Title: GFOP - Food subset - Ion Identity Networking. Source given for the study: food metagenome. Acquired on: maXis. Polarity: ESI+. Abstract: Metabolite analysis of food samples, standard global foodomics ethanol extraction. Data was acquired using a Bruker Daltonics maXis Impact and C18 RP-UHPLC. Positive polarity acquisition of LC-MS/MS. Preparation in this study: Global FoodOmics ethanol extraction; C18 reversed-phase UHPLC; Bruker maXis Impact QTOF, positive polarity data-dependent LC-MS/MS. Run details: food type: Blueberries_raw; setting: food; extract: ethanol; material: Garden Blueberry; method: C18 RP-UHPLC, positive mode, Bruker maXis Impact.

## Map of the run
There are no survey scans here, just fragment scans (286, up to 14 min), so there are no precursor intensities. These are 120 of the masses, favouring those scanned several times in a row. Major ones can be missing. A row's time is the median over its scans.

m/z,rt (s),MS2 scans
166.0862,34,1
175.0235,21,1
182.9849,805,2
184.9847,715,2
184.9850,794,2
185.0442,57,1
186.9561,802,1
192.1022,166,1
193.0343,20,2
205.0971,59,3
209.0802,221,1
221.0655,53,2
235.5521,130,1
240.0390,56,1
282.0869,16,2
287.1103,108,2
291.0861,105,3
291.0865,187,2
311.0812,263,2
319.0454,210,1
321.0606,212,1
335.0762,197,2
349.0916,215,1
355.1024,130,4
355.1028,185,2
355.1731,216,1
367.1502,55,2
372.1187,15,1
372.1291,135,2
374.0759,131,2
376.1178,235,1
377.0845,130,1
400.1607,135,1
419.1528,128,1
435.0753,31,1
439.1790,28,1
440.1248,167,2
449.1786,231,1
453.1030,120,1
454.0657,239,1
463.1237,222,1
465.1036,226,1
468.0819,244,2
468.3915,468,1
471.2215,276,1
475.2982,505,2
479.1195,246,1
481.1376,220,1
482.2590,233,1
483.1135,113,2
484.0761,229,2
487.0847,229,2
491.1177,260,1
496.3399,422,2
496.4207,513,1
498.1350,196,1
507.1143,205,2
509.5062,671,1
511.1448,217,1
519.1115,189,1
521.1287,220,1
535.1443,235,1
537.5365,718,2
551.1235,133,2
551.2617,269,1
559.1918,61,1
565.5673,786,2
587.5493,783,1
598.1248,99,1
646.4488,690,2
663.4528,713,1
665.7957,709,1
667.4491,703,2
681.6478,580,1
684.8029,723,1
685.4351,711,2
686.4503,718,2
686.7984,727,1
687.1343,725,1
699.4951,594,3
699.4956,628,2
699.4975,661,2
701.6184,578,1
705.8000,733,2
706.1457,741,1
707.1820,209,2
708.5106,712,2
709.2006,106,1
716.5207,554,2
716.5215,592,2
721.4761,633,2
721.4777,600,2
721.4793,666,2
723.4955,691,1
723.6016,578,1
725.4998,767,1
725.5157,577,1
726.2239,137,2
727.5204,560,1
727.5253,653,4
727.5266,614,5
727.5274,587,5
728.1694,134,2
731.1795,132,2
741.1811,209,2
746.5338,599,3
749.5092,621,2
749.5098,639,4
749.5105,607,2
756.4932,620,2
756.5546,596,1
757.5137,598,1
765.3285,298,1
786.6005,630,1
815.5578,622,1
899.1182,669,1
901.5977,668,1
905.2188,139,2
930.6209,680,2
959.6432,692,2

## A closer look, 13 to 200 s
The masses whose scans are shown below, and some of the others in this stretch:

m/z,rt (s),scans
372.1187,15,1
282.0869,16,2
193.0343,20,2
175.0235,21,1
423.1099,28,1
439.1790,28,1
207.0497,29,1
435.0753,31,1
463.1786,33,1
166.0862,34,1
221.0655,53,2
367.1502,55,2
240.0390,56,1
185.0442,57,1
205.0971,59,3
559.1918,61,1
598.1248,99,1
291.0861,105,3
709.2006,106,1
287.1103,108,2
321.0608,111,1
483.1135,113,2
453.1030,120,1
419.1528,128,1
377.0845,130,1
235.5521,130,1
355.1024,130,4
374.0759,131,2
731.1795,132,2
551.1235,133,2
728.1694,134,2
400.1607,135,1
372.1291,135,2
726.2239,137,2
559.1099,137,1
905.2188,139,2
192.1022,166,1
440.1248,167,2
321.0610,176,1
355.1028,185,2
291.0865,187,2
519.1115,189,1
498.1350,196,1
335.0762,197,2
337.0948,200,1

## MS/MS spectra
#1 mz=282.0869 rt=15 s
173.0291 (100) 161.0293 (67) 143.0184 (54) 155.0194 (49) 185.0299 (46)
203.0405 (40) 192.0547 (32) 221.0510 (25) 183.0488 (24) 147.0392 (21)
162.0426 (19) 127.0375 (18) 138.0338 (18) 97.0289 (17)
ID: Fragments with one fitting formula: 97.0289 C5H5O2+. Formula: undetermined. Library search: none.

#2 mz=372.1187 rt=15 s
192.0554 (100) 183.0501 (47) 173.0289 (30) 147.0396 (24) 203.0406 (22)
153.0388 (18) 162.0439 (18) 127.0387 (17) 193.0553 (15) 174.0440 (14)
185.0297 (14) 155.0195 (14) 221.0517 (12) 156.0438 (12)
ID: Neutral losses: C6H12O6 to 192.0554. Fragments with one fitting formula: 127.0387 C6H7O3+. Formula: undetermined. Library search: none.

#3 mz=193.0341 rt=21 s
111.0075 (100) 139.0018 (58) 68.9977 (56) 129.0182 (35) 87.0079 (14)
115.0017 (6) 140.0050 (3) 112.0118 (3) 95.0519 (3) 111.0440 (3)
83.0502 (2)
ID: Neutral formula C6H8O7 ([M+H]+); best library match Citric acid, SMILES O=C(O)CC(O)(CC(=O)O)C(=O)O.
Peaks:
- m/z 68.9977 C3HO2+
- m/z 87.0079 C3H3O3+
- m/z 111.0075 C5H3O3+
- m/z 115.0017 C4H3O4+
- m/z 129.0182 C5H5O4+

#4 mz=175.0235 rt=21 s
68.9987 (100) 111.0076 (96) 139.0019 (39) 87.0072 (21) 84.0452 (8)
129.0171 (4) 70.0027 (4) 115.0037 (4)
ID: Comes out with scan 3, and the two masses fit one molecule, C6H8O7, as [M+H]+ there and [M+H-H2O]+ here. The ion is then C6H7O6+.
Peaks:
- m/z 87.0072 C3H3O3+
- m/z 111.0076 C5H3O3+

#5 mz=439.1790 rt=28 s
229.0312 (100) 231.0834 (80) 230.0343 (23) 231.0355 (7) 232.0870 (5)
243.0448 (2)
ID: Formula candidates: C23H27N4O3S+ 0.11. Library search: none.

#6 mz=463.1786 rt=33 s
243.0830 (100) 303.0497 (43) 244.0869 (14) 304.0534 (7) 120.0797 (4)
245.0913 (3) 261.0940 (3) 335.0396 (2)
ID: Formula: undetermined. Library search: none.

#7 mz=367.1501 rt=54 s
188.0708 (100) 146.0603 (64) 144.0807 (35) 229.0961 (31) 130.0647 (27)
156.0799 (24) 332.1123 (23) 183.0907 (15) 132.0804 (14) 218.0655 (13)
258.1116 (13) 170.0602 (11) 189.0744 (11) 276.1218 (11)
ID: C17H22N2O7, [M+H]+: 1-beta-D-Glucopyranosyl-L-tryptophan or an isomer (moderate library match). NC(Cc1cn(C2OC(CO)C(O)C(O)C2O)c2ccccc12)C(=O)O.
Peaks:
- m/z 130.0647 C9H8N+
- m/z 132.0804 C9H10N+
- m/z 144.0807 C10H10N+
- m/z 146.0603 C9H8NO+
- m/z 156.0799 C11H10N+
- m/z 170.0602 C11H8NO+
- m/z 183.0907 C12H11N2+
- m/z 188.0708 C11H10NO2+
- m/z 218.0655 C8H12NO6+
- m/z 229.0961 C13H13N2O2+
- m/z 258.1116 C15H16NO3+
- m/z 276.1218 C15H18NO4+
- m/z 332.1123 C17H18NO6+

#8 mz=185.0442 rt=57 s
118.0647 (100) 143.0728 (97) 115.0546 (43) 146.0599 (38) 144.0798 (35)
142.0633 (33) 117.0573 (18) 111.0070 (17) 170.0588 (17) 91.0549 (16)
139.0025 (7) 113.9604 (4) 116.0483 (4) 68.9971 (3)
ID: Best ion formula, uncertain: C8H9O5+. The call may need more than this one scan. Much of the strong signal is not assigned to this ion.

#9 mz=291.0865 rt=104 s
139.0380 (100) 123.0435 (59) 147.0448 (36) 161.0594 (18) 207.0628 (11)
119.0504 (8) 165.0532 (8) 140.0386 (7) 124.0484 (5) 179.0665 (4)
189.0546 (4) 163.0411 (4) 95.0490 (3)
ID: Best ion formula, uncertain: C15H15O6+. The call may need more than this one scan. (p = 0.80).
Peaks:
- m/z 123.0435 C7H7O2+
- m/z 139.0380 C7H7O3+
- m/z 147.0448 C9H7O2+
- m/z 161.0594 C10H9O2+
- m/z 189.0546 C11H9O3+

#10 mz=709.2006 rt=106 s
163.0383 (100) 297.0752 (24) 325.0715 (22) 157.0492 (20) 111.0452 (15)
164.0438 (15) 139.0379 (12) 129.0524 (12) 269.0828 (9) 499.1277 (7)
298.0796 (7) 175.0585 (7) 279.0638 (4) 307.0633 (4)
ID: Likely formula C32H36O18 ([M+H]+, ion C32H37O18+). (p = 0.90).
Peaks:
- m/z 139.0379 C7H7O3+
- m/z 157.0492 C7H9O4+
- m/z 163.0383 C9H7O3+
- m/z 279.0638 C17H11O4+
- m/z 297.0752 C17H13O5+
- m/z 325.0715 C18H13O6+
- m/z 499.1277 C18H27O16+

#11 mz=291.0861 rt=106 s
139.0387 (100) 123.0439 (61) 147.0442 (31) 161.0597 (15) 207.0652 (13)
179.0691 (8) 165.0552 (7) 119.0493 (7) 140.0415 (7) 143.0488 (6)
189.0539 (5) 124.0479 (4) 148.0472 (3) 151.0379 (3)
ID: Putatively epicatechin (C15H14O6, [M+H]+): Oc1cc(O)c2c(c1)OC(c1ccc(O)c(O)c1)C(O)C2 Could also be 3`,4,4`,5,7-Pentahydroxyflavan (Oc1cc(O)c2c(c1)OC(c1ccc(O)c(O)c1)CC2O).
Peaks:
- m/z 119.0493 C8H7O+
- m/z 123.0439 C7H7O2+
- m/z 139.0387 C7H7O3+
- m/z 143.0488 C10H7O+
- m/z 147.0442 C9H7O2+
- m/z 151.0379 C8H7O3+
- m/z 161.0597 C10H9O2+
- m/z 165.0552 C9H9O3+
- m/z 189.0539 C11H9O3+
- m/z 207.0652 C11H11O4+

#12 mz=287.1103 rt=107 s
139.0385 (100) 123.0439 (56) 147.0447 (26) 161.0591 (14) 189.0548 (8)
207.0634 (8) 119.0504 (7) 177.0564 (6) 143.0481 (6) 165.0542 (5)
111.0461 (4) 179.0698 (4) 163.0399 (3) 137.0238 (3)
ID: Fragments with one fitting formula: 123.0439 C7H7O2+. Formula candidates: C11H20NaO7+ 0.40. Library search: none.

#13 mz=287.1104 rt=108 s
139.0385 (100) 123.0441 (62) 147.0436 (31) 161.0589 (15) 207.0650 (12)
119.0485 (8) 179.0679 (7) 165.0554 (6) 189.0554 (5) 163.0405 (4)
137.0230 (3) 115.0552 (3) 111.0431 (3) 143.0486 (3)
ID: Fragments with one fitting formula: 123.0441 C7H7O2+. Formula candidates: C11H20NaO7+ 0.36. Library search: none.

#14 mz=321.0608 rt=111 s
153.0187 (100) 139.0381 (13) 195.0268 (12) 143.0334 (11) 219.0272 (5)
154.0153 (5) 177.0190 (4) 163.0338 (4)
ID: [M+H]+ of C15H12O8; a weak lead is Dihydromyricetin, O=C1c2c(O)cc(O)cc2OC(c2cc(O)c(O)c(O)c2)C1O or something close to it. (p = 0.58).
Peaks:
- m/z 139.0381 C7H7O3+
- m/z 143.0334 C6H7O4+
- m/z 153.0187 C7H5O4+
- m/z 177.0190 C9H5O4+

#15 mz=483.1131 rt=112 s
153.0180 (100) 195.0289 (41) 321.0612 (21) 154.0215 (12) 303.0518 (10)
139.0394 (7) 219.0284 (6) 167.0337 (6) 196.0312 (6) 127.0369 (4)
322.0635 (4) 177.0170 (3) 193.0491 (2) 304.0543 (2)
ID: [M+H]+ of C21H22O13; a weak lead is O=C1c2c(O)cc(O)cc2OC(c2cc(O)c(O)c(OC3OC(CO)C(O)C(O)C3O)c2)C1O or something close to it. (p = 0.50). Likely class: Flavonoids.
Peaks:
- m/z 139.0394 C7H7O3+
- m/z 153.0180 C7H5O4+
- m/z 167.0337 C8H7O4+
- m/z 195.0289 C9H7O5+
- m/z 219.0284 C11H7O5+
- m/z 321.0612 C15H13O8+

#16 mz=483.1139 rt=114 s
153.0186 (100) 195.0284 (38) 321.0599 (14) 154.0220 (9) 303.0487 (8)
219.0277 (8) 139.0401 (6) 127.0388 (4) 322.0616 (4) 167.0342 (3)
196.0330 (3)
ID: [M+H]+ of C21H22O13; a weak lead is O=C1c2c(O)cc(O)cc2OC(c2cc(O)c(O)c(OC3OC(CO)C(O)C(O)C3O)c2)C1O or something close to it. (p = 0.50).
Peaks:
- m/z 127.0388 C6H7O3+
- m/z 153.0186 C7H5O4+
- m/z 195.0284 C9H7O5+
- m/z 219.0277 C11H7O5+
- m/z 303.0487 C15H11O7+
- m/z 321.0599 C15H13O8+

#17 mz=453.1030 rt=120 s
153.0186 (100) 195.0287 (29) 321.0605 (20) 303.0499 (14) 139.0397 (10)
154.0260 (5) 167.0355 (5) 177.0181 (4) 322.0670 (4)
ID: Likely formula C20H20O12 ([M+H]+, ion C20H21O12+). (p = 0.99).
Candidates for C20H20O12 [M+H]+, with the chance of each:
- O=C1c2c(O)cc(O)cc2OC(c2cc(O)c(O)c(O)c2)C1OC1OC(CO)C(O)C1O (in silico), p=10%
- O=C1c2c(O)cc(O)cc2OC(c2cc(O)c(O)c(O)c2)C1OC1OCC(O)C(O)C1O, p=9%
- O=C1c2c(O)cc(OC3OCC(O)C(O)C3O)cc2OC(c2cc(O)c(O)c(O)c2)C1O (in silico), p=7%
- none of these, p=74%
Peaks:
- m/z 139.0397 C7H7O3+
- m/z 153.0186 C7H5O4+
- m/z 177.0181 C9H5O4+
- m/z 195.0287 C9H7O5+
- m/z 303.0499 C15H11O7+
- m/z 321.0605 C15H13O8+

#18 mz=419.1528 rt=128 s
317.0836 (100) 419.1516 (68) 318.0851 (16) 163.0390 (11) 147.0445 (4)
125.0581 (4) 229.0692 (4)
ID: Likely formula C16H28O11 ([M+Na]+, ion C16H28NaO11+). (p = 0.98).
Candidates for C16H28O11 [M+Na]+, with the chance of each:
- CCC(C)C(=O)OC1OC(COC2OCC(O)C(O)C2O)C(O)C(O)C1O, p=14%
- 1-(3-Methylbutanoyl)-6-apiosylglucose, CC(C)CC(=O)OC1OC(COC2OCC(O)(CO)C2O)C(O)C(O)C1O, p=6%
- none of these, p=80%
Peaks:
- m/z 125.0581 C5H10NaO2+
- m/z 147.0445 C9H7O2+
- m/z 163.0390 C9H7O3+
- m/z 317.0836 C11H18NaO9+
- m/z 419.1516 C16H28NaO11+ precursor

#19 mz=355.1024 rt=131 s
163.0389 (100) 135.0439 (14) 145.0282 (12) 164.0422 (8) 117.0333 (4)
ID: [M+H]+ of Chlorogenic Acid (C16H18O9); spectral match. O=C(C=Cc1ccc(O)c(O)c1)OC1CC(O)(C(=O)O)CC(O)C1O The isomer Cryptochlorogenic acid (O=C(C=Cc1ccc(O)c(O)c1)OC1C(O)CC(O)(C(=O)O)CC1O) fits about as well.
Peaks:
- m/z 117.0333 C8H5O+
- m/z 135.0439 C8H7O2+
- m/z 145.0282 C9H5O2+
- m/z 163.0389 C9H7O3+

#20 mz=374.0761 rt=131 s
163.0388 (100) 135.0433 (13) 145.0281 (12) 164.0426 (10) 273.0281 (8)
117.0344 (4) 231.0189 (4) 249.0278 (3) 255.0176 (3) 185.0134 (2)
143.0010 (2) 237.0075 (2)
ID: Formula: undetermined. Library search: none.

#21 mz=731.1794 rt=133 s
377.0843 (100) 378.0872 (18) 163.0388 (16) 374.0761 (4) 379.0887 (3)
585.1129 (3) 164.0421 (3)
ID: Appears at about the same time as scan 19, and together they fit one molecule, C16H18O9, as [M+H]+ there and [2M+Na]+ here. So this ion is probably C32H36NaO18+.
Peaks:
- m/z 163.0388 C9H7O3+
- m/z 377.0843 C16H18NaO9+

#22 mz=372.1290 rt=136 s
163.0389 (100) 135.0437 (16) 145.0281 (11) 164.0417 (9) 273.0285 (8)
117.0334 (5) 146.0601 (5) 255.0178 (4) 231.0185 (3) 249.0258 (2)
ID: Likely formula C16H18O9 ([M+NH4]+, ion C16H22NO9+). (p = 0.98).
Candidates for C16H18O9 [M+NH4]+, with the chance of each:
- Chlorogenic Acid, O=C(C=Cc1ccc(O)c(O)c1)OC1CC(O)(C(=O)O)CC(O)C1O, p=10%
- none of these, p=90%
Peaks:
- m/z 117.0334 C8H5O+
- m/z 135.0437 C8H7O2+
- m/z 145.0281 C9H5O2+
- m/z 163.0389 C9H7O3+

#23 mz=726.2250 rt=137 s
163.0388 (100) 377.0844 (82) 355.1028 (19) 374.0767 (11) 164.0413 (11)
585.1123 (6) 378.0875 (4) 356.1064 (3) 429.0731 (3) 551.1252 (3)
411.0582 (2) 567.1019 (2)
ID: Comes out with scan 22, and together they fit one molecule, C16H18O9, as [M+NH4]+ there and [2M+NH4]+ here. [2M+NH4]+ of C16H18O9; a weak lead is Chlorogenic Acid, O=C(C=Cc1ccc(O)c(O)c1)OC1CC(O)(C(=O)O)CC(O)C1O or something close to it. This ion alone may not settle the call. (p = 0.55).
Peaks:
- m/z 163.0388 C9H7O3+
- m/z 355.1028 C16H19O9+
- m/z 374.0767 C22H14O6+•

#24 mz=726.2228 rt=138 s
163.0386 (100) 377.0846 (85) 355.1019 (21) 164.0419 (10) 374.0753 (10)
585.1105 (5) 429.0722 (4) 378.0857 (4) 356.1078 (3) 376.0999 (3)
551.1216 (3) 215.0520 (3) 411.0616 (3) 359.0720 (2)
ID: Elutes with scan 22, and the two masses fit one molecule, C16H18O9, as [M+NH4]+ there and [2M+NH4]+ here. [2M+NH4]+ of C16H18O9; a weak lead is Chlorogenic Acid, O=C(C=Cc1ccc(O)c(O)c1)OC1CC(O)(C(=O)O)CC(O)C1O or something close to it. This ion alone may not settle the call. (p = 0.53).
Peaks:
- m/z 163.0386 C9H7O3+
- m/z 355.1019 C16H19O9+
- m/z 585.1105 C24H25O17+

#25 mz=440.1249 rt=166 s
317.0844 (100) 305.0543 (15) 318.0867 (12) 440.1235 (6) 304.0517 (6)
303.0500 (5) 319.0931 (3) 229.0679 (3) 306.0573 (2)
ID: Formula candidates: C20H23N3NaO5S+ 0.34. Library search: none.

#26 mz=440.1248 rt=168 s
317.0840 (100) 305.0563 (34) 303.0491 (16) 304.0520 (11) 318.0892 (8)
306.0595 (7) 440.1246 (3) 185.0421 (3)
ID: Formula candidates: C20H23N3NaO5S+ 0.33. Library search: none.

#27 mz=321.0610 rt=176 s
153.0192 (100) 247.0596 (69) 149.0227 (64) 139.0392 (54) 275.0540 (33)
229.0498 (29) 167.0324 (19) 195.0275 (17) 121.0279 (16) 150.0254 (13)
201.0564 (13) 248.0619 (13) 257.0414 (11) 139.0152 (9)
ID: Neutral losses: C2H2O3 to 247.0596. Fragments with one fitting formula: 139.0392 C7H7O3+. Formula: undetermined. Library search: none.

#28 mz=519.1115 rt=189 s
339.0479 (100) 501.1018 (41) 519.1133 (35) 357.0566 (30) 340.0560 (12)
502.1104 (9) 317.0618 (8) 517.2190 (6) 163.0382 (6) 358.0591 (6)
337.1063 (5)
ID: Likely formula C22H24O13 ([M+Na]+, ion C22H24NaO13+). (p = 0.75).
Peaks:
- m/z 163.0382 C9H7O3+
- m/z 317.0618 C14H14NaO7+
- m/z 337.1063 C20H17O5+
- m/z 339.0479 C16H12NaO7+
- m/z 340.0560 C16H13NaO7+•
- m/z 357.0566 C16H14NaO8+
- m/z 501.1018 C22H22NaO12+
- m/z 519.1133 C22H24NaO13+ precursor

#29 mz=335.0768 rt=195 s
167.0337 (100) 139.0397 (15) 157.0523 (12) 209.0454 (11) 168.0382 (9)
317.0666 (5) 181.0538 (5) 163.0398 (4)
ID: Formula: undetermined. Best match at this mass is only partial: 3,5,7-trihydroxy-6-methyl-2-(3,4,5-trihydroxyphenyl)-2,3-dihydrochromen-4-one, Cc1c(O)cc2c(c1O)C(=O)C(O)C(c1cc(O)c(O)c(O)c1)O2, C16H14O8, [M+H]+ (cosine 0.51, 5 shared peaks).

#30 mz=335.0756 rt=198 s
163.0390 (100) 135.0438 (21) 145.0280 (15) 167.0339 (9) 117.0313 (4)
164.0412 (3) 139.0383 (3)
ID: Best ion formula, uncertain: C16H15O8+. (p = 0.59).
Peaks:
- m/z 135.0438 C8H7O2+
- m/z 145.0280 C9H5O2+
- m/z 163.0390 C9H7O3+
- m/z 167.0339 C8H7O4+

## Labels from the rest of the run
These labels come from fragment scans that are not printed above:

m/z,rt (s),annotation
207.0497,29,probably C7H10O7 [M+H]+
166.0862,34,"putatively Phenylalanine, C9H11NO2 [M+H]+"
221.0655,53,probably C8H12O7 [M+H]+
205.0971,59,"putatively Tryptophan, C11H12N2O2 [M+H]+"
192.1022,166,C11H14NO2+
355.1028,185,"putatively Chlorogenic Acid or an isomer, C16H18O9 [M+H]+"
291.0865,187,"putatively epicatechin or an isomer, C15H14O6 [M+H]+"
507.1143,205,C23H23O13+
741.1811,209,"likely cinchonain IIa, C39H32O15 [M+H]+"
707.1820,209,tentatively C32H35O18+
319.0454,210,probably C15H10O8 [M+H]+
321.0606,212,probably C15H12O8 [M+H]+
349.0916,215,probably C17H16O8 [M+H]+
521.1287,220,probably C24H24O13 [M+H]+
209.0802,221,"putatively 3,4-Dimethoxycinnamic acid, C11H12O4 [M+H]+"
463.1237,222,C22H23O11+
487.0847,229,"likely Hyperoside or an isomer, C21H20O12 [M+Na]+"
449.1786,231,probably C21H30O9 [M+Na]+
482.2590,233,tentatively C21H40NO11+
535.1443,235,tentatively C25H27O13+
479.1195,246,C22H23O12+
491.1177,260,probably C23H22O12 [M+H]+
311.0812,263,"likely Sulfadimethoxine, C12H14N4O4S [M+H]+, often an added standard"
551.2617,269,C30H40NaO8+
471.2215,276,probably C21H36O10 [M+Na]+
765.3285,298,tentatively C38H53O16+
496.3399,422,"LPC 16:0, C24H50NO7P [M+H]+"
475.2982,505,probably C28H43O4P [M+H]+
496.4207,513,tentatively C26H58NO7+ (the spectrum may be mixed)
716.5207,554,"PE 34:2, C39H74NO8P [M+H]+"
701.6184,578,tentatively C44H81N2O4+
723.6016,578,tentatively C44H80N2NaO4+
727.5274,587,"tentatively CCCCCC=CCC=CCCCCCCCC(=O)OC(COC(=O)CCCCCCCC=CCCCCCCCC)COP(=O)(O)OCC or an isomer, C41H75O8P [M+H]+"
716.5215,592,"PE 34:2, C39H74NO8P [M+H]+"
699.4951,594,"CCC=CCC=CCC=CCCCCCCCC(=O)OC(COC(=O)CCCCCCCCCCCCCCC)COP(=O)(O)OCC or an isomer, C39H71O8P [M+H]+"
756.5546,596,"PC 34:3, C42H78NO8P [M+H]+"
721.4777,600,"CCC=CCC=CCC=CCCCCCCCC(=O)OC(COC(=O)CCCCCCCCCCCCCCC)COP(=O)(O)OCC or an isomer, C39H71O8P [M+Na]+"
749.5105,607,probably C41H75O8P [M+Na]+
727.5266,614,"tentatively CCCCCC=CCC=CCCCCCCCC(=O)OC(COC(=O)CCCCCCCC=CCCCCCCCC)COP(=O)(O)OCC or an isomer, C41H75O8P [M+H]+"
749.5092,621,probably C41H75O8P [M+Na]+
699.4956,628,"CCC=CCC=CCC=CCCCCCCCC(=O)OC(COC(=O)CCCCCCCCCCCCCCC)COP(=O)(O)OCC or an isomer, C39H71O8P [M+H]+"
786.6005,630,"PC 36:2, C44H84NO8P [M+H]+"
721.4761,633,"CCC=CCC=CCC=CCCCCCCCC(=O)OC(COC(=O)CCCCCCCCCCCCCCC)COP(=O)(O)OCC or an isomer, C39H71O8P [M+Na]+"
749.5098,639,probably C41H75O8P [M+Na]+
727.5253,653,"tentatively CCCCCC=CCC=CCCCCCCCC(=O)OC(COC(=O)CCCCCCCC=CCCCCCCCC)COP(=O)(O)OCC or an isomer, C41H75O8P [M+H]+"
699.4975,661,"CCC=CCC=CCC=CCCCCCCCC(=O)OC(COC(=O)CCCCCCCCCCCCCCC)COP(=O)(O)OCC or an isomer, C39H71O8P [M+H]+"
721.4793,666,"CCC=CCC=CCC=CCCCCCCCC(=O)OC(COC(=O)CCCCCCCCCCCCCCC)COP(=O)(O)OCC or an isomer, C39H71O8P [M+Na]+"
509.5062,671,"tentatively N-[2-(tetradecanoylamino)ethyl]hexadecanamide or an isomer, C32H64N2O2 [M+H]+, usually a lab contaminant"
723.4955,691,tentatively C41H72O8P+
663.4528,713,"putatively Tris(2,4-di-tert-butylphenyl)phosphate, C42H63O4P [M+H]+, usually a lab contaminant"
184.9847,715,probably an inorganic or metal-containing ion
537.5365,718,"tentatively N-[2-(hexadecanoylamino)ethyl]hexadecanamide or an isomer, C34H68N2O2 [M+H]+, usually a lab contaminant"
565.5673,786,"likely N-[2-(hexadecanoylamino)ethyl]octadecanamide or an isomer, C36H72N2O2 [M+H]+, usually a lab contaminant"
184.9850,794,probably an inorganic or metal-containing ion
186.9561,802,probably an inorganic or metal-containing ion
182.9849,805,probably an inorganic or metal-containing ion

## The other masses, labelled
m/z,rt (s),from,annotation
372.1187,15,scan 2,no label
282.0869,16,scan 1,no label
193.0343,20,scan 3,"putatively Citric acid, C6H8O7 [M+H]+"
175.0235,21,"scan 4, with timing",probably [M+H-H2O]+ of the molecule that gives 193.0343 (putatively Citric acid)
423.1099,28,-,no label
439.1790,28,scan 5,no label
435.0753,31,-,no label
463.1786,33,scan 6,no label
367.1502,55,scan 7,"tentatively 1-beta-D-Glucopyranosyl-L-tryptophan or an isomer, C17H22N2O7 [M+H]+"
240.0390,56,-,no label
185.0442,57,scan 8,tentatively C8H9O5+ (the spectrum may be mixed)
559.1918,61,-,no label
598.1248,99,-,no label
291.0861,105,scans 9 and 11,"putatively epicatechin or an isomer, C15H14O6 [M+H]+"
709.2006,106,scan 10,probably C32H36O18 [M+H]+
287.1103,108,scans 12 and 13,no label
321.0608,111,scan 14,"tentatively Dihydromyricetin or an isomer, C15H12O8 [M+H]+"
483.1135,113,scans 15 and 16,"tentatively O=C1c2c(O)cc(O)cc2OC(c2cc(O)c(O)c(OC3OC(CO)C(O)C(O)C3O)c2)C1O or an isomer, C21H22O13 [M+H]+"
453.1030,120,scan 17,probably C20H20O12 [M+H]+
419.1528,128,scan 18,probably C16H28O11 [M+Na]+
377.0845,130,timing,probably [M+Na]+ of the molecule that gives 355.1024 (putatively Chlorogenic Acid or an isomer)
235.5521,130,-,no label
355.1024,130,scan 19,"putatively Chlorogenic Acid or an isomer, C16H18O9 [M+H]+"
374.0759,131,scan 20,no label
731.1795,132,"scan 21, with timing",probably [2M+Na]+ of the molecule that gives 355.1024 (putatively Chlorogenic Acid or an isomer)
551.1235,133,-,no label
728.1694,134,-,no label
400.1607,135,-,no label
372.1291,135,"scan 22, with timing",probably [M+NH4]+ of the molecule that gives 726.2239 (tentatively Chlorogenic Acid or an isomer)
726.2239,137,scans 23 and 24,"tentatively Chlorogenic Acid or an isomer, C16H18O9 [2M+NH4]+"
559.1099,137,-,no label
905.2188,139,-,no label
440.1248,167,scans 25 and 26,no label
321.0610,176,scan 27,no label
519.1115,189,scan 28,probably C22H24O13 [M+Na]+
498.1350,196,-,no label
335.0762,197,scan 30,tentatively C16H15O8+
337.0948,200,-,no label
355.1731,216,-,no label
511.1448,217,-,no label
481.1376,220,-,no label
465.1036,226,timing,probably [M+H]+ of the molecule that gives 487.0847 (likely Hyperoside or an isomer)
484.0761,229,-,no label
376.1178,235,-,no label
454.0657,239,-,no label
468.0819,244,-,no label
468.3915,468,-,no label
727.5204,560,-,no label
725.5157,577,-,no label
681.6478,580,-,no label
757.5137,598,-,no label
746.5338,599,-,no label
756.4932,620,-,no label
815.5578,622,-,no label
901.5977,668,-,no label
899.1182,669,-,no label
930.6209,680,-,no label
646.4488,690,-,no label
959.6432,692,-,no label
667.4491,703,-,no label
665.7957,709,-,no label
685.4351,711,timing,"probably [M+Na]+ of the molecule that gives 663.4528 (putatively Tris(2,4-di-tert-butylphenyl)phosphate), usually a lab contaminant"
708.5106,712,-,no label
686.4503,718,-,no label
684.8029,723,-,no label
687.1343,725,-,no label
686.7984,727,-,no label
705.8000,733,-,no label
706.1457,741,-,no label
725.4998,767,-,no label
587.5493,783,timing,"probably [M+Na]+ of the molecule that gives 565.5673 (likely N-[2-(hexadecanoylamino)ethyl]octadecanamide or an isomer), usually a lab contaminant"

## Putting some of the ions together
- At 20 s, 2 masses probably come from one molecule, putatively Citric acid (C6H8O7): 193.0343 [M+H]+ and 175.0235 [M+H-H2O]+.
- At 130 s, 3 masses probably come from one molecule, putatively Chlorogenic Acid or an isomer (C16H18O9): 355.1024 [M+H]+, 377.0845 [M+Na]+ and 731.1795 [2M+Na]+.
- At 137 s, 2 masses probably come from one molecule, tentatively Chlorogenic Acid or an isomer (C16H18O9): 726.2239 [2M+NH4]+ and 372.1291 [M+NH4]+.
- At 229 s, 2 masses probably come from one molecule, likely Hyperoside or an isomer (C21H20O12): 487.0847 [M+Na]+ and 465.1036 [M+H]+.
- At 713 s, 2 masses probably come from one molecule, putatively Tris(2,4-di-tert-butylphenyl)phosphate (C42H63O4P), usually a lab contaminant: 663.4528 [M+H]+ and 685.4351 [M+Na]+.
- At 786 s, 2 masses probably come from one molecule, likely N-[2-(hexadecanoylamino)ethyl]octadecanamide or an isomer (C36H72N2O2), usually a lab contaminant: 565.5673 [M+H]+ and 587.5493 [M+Na]+.